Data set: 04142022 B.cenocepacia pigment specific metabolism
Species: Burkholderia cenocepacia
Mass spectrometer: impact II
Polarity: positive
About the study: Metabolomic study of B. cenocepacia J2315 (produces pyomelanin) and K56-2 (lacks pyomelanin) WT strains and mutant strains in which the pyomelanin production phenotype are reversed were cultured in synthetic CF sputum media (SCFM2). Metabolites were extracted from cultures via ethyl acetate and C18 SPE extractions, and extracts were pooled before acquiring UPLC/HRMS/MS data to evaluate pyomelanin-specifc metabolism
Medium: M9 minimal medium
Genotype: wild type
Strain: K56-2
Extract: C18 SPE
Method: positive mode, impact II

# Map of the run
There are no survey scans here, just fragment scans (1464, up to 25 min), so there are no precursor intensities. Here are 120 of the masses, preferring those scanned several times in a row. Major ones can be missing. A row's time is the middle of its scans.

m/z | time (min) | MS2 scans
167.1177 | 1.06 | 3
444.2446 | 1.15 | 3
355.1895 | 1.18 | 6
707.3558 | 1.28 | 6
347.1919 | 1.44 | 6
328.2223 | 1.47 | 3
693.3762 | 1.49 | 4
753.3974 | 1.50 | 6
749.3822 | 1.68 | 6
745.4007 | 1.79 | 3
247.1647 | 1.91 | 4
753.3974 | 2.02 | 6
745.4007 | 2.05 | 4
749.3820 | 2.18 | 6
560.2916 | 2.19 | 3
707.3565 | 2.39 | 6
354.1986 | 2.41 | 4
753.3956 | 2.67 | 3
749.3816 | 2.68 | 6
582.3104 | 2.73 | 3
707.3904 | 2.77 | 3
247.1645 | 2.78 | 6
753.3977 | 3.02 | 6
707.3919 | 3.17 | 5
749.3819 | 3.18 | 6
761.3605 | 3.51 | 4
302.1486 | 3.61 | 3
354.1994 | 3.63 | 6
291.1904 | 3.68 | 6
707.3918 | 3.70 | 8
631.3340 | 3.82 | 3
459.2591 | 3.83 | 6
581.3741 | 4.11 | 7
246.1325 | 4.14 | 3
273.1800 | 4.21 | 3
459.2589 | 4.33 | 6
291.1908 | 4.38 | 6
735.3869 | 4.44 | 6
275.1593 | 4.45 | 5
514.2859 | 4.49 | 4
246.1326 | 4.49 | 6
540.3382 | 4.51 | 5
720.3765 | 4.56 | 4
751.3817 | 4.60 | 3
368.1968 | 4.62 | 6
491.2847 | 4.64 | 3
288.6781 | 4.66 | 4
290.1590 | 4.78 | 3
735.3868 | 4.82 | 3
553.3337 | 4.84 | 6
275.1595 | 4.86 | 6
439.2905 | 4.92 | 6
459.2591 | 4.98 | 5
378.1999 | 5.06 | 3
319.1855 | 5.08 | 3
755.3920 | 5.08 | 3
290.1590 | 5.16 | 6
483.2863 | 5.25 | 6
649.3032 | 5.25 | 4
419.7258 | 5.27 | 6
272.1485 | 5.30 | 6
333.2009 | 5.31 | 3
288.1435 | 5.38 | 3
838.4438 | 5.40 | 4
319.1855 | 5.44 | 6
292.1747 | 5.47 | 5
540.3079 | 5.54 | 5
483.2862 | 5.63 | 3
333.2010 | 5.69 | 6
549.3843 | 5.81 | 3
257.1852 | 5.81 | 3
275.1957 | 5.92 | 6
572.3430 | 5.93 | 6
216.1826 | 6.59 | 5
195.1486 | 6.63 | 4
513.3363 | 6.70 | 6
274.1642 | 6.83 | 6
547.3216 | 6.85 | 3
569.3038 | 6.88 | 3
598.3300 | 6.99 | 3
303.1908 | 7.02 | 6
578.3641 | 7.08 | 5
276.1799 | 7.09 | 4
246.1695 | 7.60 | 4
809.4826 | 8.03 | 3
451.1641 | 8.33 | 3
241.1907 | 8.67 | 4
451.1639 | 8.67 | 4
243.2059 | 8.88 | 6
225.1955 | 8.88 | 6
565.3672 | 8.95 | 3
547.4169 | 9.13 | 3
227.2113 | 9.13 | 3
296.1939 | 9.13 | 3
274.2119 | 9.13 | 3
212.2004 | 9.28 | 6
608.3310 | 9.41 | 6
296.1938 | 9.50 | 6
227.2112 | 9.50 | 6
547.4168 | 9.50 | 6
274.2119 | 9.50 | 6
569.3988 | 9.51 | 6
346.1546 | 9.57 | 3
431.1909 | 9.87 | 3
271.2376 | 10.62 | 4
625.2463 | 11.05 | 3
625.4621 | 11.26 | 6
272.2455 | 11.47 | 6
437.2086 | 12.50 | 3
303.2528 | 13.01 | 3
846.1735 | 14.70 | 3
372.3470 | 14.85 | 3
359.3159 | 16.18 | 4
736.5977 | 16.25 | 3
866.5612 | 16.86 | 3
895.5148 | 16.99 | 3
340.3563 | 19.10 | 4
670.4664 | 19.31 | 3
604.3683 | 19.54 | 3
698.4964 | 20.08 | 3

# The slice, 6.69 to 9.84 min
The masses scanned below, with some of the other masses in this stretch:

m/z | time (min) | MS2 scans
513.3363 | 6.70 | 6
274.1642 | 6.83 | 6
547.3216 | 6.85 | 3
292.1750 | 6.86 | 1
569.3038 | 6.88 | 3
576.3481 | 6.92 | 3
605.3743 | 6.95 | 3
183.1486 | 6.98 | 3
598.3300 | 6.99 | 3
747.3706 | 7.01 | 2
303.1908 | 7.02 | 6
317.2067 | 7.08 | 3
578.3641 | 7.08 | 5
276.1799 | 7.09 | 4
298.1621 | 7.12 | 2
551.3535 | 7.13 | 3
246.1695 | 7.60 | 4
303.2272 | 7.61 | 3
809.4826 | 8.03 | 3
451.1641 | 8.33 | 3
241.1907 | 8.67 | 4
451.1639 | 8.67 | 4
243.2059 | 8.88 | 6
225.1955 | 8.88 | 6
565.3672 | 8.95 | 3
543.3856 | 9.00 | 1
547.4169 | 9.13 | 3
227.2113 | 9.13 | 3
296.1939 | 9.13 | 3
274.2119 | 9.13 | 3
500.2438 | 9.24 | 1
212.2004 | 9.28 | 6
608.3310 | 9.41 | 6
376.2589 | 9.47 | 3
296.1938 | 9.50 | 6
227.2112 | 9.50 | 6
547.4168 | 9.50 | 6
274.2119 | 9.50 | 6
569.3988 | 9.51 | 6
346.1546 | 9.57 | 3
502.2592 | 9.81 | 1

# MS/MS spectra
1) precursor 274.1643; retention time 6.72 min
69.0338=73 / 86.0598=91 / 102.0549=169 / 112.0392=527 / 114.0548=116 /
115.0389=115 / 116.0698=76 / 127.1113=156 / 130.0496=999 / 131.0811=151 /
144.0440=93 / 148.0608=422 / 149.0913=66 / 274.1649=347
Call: Ion C13H24NO5+, likely [M+H]+ of C13H23NO5; structure open. Estimated probability 0.98.
Annotated peaks:
  69.0338 C4H5O+
  86.0598 C4H8NO+
  102.0549 C4H8NO2+
  112.0392 C5H6NO2+
  114.0548 C5H8NO2+
  115.0389 C5H7O3+
  116.0698 C5H10NO2+
  127.1113 C8H15O+
  130.0496 C5H8NO3+
  144.0440 C9H6NO+
  148.0608 C5H10NO4+
  274.1649 C13H24NO5+ precursor

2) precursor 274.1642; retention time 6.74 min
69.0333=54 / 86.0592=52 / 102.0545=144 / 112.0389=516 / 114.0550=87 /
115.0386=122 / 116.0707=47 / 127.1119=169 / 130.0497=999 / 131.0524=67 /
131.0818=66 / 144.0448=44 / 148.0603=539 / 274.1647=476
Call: Ion C13H24NO5+, likely [M+H]+ of C13H23NO5; structure open. Estimated probability 0.96.
Annotated peaks:
  69.0333 C4H5O+
  86.0592 C4H8NO+
  102.0545 C4H8NO2+
  112.0389 C5H6NO2+
  114.0550 C5H8NO2+
  115.0386 C5H7O3+
  116.0707 C5H10NO2+
  127.1119 C8H15O+
  130.0497 C5H8NO3+
  144.0448 C9H6NO+
  148.0603 C5H10NO4+
  274.1647 C13H24NO5+ precursor
Candidates for C13H23NO5 [M+H]+, with the chance of each:
  Glu-C8:0, CCCCCCCC(=O)NC(CCC(=O)O)C(=O)O, p=0.33
  other, p=0.67

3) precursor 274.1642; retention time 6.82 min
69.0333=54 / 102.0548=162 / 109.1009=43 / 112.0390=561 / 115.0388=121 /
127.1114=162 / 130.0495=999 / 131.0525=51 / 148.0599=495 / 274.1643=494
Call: Ion C13H24NO5+, likely [M+H]+ of C13H23NO5; structure open. Estimated probability 0.99.
Annotated peaks:
  69.0333 C4H5O+
  102.0548 C4H8NO2+
  109.1009 C8H13+
  112.0390 C5H6NO2+
  115.0388 C5H7O3+
  127.1114 C8H15O+
  130.0495 C5H8NO3+
  148.0599 C5H10NO4+
  274.1643 C13H24NO5+ precursor

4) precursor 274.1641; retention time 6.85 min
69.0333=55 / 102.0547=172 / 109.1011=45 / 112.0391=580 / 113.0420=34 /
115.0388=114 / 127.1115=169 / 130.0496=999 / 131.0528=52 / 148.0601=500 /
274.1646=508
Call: Ion C13H24NO5+, likely [M+H]+ of C13H23NO5; structure open. Estimated probability 0.99.
Annotated peaks:
  69.0333 C4H5O+
  102.0547 C4H8NO2+
  109.1011 C8H13+
  112.0391 C5H6NO2+
  115.0388 C5H7O3+
  127.1115 C8H15O+
  130.0496 C5H8NO3+
  148.0601 C5H10NO4+
  274.1646 C13H24NO5+ precursor

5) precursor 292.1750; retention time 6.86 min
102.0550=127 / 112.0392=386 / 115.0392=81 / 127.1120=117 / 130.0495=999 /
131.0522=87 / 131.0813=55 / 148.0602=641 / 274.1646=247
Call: Best ion formula, uncertain: C13H26NO6+. Estimated probability 0.87.
Annotated peaks:
  102.0550 C4H8NO2+
  112.0392 C5H6NO2+
  115.0392 C5H7O3+
  127.1120 C8H15O+
  130.0495 C5H8NO3+
  148.0602 C5H10NO4+
  274.1646 C13H24NO5+ (H2O lost)

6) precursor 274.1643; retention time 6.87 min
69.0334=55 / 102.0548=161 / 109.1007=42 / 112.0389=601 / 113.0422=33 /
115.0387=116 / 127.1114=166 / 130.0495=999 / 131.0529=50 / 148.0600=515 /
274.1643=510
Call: Ion C13H24NO5+, likely [M+H]+ of C13H23NO5; structure open. Estimated probability 0.96.
Annotated peaks:
  69.0334 C4H5O+
  102.0548 C4H8NO2+
  109.1007 C8H13+
  112.0389 C5H6NO2+
  115.0387 C5H7O3+
  127.1114 C8H15O+
  130.0495 C5H8NO3+
  148.0600 C5H10NO4+
  274.1643 C13H24NO5+ precursor
Candidates for C13H23NO5 [M+H]+, with the chance of each:
  Glu-C8:0, CCCCCCCC(=O)NC(CCC(=O)O)C(=O)O, p=0.33
  other, p=0.67

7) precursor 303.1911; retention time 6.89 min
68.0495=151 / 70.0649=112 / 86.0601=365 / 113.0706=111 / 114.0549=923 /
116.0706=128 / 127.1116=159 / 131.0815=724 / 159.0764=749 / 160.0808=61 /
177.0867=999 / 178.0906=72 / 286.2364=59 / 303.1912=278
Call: The ion is C14H27N2O5+. Estimated probability 0.95. Likely class: Carboxylic acids and derivatives.
Annotated peaks:
  68.0495 C4H6N+
  70.0649 C4H8N+
  86.0601 C4H8NO+
  113.0706 C5H9N2O+
  114.0549 C5H8NO2+
  116.0706 C5H10NO2+
  127.1116 C8H15O+
  131.0815 C5H11N2O2+
  159.0764 C6H11N2O3+
  177.0867 C6H13N2O4+
  303.1912 C14H27N2O5+ precursor

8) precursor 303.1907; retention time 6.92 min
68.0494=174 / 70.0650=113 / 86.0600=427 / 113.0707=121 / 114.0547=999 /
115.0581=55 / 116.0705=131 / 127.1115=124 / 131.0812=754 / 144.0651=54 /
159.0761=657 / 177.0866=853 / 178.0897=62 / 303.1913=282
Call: The ion is C14H27N2O5+. Estimated probability 0.95. Likely class: Carboxylic acids and derivatives.
Annotated peaks:
  68.0494 C4H6N+
  70.0650 C4H8N+
  86.0600 C4H8NO+
  113.0707 C5H9N2O+
  114.0547 C5H8NO2+
  116.0705 C5H10NO2+
  127.1115 C8H15O+
  131.0812 C5H11N2O2+
  144.0651 C6H10NO3+
  159.0761 C6H11N2O3+
  177.0866 C6H13N2O4+
  303.1913 C14H27N2O5+ precursor

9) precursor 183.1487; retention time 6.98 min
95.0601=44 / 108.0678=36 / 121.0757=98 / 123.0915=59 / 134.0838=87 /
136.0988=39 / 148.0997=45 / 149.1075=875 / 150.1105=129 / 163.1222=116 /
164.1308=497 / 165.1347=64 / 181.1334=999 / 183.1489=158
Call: Best ion formula, uncertain: C10H19N2O+. This spectrum alone may not be enough to confirm it. Estimated probability 0.80.
Annotated peaks:
  95.0601 C5H7N2+ (C5H12O lost)
  121.0757 C7H9N2+
  123.0915 C7H11N2+ (C3H8O lost)
  149.1075 C9H13N2+
  164.1308 C10H16N2+•
  183.1489 C10H19N2O+ precursor

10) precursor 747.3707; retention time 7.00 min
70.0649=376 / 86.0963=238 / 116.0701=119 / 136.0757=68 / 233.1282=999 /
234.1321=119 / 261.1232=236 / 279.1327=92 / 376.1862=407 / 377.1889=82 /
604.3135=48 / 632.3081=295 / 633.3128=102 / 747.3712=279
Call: Ion C39H51N6O9+, likely [M+H]+ of C39H50N6O9; structure open. Estimated probability 0.99. Likely class: Polypeptides.
Annotated peaks:
  70.0649 C4H8N+
  86.0963 C5H12N+
  116.0701 C5H10NO2+
  136.0757 C8H10NO+
  233.1282 C13H17N2O2+
  261.1232 C14H17N2O3+
  279.1327 C14H19N2O4+
  376.1862 C19H26N3O5+
  632.3081 C34H42N5O7+
  747.3712 C39H51N6O9+ precursor
Candidates for C39H50N6O9 [M+H]+, with the chance of each:
  CC(C)CC(NC(=O)C(Cc1ccccc1)NC(=O)C1CCC(=O)N1)C(=O)N1CCCC1C(=O)NC(Cc1ccc(O)cc1)C(=O)N1CCCC1C(=O)O (in silico), p=0.16
  other, p=0.84

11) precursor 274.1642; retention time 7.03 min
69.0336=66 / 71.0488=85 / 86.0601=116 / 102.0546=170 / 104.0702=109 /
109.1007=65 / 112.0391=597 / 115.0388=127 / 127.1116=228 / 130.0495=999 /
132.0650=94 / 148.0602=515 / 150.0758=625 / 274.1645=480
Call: Ion C13H24NO5+, likely [M+H]+ of C13H23NO5; structure open. Estimated probability 0.98.
Annotated peaks:
  69.0336 C4H5O+
  71.0488 C4H7O+
  86.0601 C4H8NO+
  102.0546 C4H8NO2+
  104.0702 C4H10NO2+
  109.1007 C8H13+
  112.0391 C5H6NO2+
  115.0388 C5H7O3+
  127.1116 C8H15O+
  130.0495 C5H8NO3+
  132.0650 C5H10NO3+
  148.0602 C5H10NO4+
  150.0758 C5H12NO4+
  274.1645 C13H24NO5+ precursor
Candidates for C13H23NO5 [M+H]+, with the chance of each:
  Glu-C8:0, CCCCCCCC(=O)NC(CCC(=O)O)C(=O)O, p=0.34
  other, p=0.66

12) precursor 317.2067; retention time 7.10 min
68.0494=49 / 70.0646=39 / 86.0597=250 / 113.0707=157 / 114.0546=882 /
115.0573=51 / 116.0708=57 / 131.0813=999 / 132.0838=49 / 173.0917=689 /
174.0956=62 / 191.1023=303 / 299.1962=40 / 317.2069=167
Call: Ion C15H29N2O5+, likely [M+H]+ of C15H28N2O5; structure open. Estimated probability 0.86. Likely class: Carboxylic acids and derivatives.
Annotated peaks:
  68.0494 C4H6N+
  86.0597 C4H8NO+
  113.0707 C5H9N2O+
  114.0546 C5H8NO2+
  116.0708 C5H10NO2+
  131.0813 C5H11N2O2+
  173.0917 C7H13N2O3+
  191.1023 C7H15N2O4+
  317.2069 C15H29N2O5+ precursor
Candidates for C15H28N2O5 [M+H]+, with the chance of each:
  CCCCCCCC(=O)N(O)CCCC(NC(C)=O)C(=O)O (in silico), p=0.12
  other, p=0.88

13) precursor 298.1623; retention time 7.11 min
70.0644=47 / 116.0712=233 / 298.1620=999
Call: Best ion formula, uncertain: C13H25NNaO5+. Another ion of the same compound would help confirm this. Estimated probability 0.81.
Annotated peaks:
  70.0644 C4H8N+
  116.0712 C5H10NO2+
  298.1620 C13H25NNaO5+ precursor

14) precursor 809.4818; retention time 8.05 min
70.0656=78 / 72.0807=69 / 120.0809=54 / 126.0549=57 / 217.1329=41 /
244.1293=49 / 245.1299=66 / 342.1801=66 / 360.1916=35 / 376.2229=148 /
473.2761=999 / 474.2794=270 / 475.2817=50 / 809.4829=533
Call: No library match. No confident formula. Low-mass fragments fit 126.0549 C6H8NO2+, 120.0809 C8H10N+, 72.0807 C4H10N+, 70.0656 C4H8N+.

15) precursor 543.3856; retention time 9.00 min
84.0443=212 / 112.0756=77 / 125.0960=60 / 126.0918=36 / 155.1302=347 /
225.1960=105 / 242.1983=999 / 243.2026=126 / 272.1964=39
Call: Best ion formula, uncertain: C26H51N6O6+. Estimated probability 0.53.
Annotated peaks:
  84.0443 C4H6NO+
  112.0756 C6H10NO+
  125.0960 C8H13O+
  225.1960 C13H25N2O+
Candidates for C13H25N3O3 [2M+H]+, with the chance of each:
  CCCCCC=CC(=O)NCC(C(C)C)[N+]([O-])=NO (in silico), p=0.14
  other, p=0.86

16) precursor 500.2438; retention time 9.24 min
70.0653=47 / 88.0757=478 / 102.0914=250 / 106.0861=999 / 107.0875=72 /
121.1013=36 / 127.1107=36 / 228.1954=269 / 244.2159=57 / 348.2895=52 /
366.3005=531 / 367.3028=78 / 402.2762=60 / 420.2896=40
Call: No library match. No confident formula. Low-mass fragments fit 106.0861 C4H12NO2+, 102.0914 C5H12NO+, 88.0757 C4H10NO+.

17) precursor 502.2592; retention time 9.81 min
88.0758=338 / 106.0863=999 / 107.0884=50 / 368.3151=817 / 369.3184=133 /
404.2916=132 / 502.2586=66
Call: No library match. No confident formula. Low-mass fragments fit 106.0863 C4H12NO2+, 88.0758 C4H10NO+.

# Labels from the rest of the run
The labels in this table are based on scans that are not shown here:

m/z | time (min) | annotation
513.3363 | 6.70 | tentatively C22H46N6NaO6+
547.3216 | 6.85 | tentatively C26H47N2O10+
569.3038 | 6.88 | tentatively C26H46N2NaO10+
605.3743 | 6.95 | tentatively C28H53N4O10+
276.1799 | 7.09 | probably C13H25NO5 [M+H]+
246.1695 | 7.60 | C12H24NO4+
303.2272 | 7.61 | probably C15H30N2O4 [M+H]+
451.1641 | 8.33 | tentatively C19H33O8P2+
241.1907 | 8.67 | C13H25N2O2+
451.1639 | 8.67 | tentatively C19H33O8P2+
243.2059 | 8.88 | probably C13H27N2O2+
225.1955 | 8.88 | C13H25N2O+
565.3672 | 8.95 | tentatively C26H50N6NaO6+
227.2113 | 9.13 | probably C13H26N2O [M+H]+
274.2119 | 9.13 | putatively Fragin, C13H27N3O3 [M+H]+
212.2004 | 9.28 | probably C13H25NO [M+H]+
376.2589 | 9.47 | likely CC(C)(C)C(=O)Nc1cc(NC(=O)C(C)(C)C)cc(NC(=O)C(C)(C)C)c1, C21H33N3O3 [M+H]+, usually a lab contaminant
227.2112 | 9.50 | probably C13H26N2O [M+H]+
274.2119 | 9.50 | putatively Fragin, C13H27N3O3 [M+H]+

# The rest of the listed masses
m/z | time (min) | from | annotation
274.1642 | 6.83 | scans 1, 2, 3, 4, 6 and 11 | probably C13H23NO5 [M+H]+
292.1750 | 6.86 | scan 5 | tentatively C13H26NO6+
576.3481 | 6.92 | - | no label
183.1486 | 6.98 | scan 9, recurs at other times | tentatively C10H19N2O+ (perhaps background, or a peak's tail)
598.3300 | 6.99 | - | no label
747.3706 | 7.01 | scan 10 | probably C39H50N6O9 [M+H]+
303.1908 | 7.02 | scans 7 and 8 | C14H27N2O5+
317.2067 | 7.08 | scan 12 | probably C15H28N2O5 [M+H]+
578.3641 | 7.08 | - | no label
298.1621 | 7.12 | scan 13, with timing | probably [M+Na]+ of the molecule that gives 276.1799 (C13H25NO5)
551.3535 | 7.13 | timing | probably [2M+H]+ of the molecule that gives 276.1799 (C13H25NO5)
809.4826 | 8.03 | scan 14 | no label
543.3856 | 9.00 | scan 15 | tentatively C26H51N6O6+
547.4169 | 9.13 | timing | probably [2M+H]+ of the molecule that gives 274.2119 (putatively Fragin)
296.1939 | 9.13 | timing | probably [M+Na]+ of the molecule that gives 274.2119 (putatively Fragin)
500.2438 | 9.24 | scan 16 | no label
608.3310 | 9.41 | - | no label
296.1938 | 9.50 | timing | probably [M+Na]+ of the molecule that gives 274.2119 (putatively Fragin)
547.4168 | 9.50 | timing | probably [2M+H]+ of the molecule that gives 274.2119 (putatively Fragin)
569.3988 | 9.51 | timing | probably [2M+Na]+ of the molecule that gives 274.2119 (putatively Fragin)
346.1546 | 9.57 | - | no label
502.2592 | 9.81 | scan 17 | no label

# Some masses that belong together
- At 7.09 min, 3 masses probably come from one molecule, C13H25NO5: 276.1799 [M+H]+, 298.1621 [M+Na]+ and 551.3535 [2M+H]+.
- At 9.13 min, 3 masses probably come from one molecule, putatively Fragin (C13H27N3O3): 274.2119 [M+H]+, 296.1939 [M+Na]+ and 547.4169 [2M+H]+.
- At 9.50 min, 4 masses probably come from one molecule, putatively Fragin (C13H27N3O3): 274.2119 [M+H]+, 296.1938 [M+Na]+, 547.4168 [2M+H]+ and 569.3988 [2M+Na]+.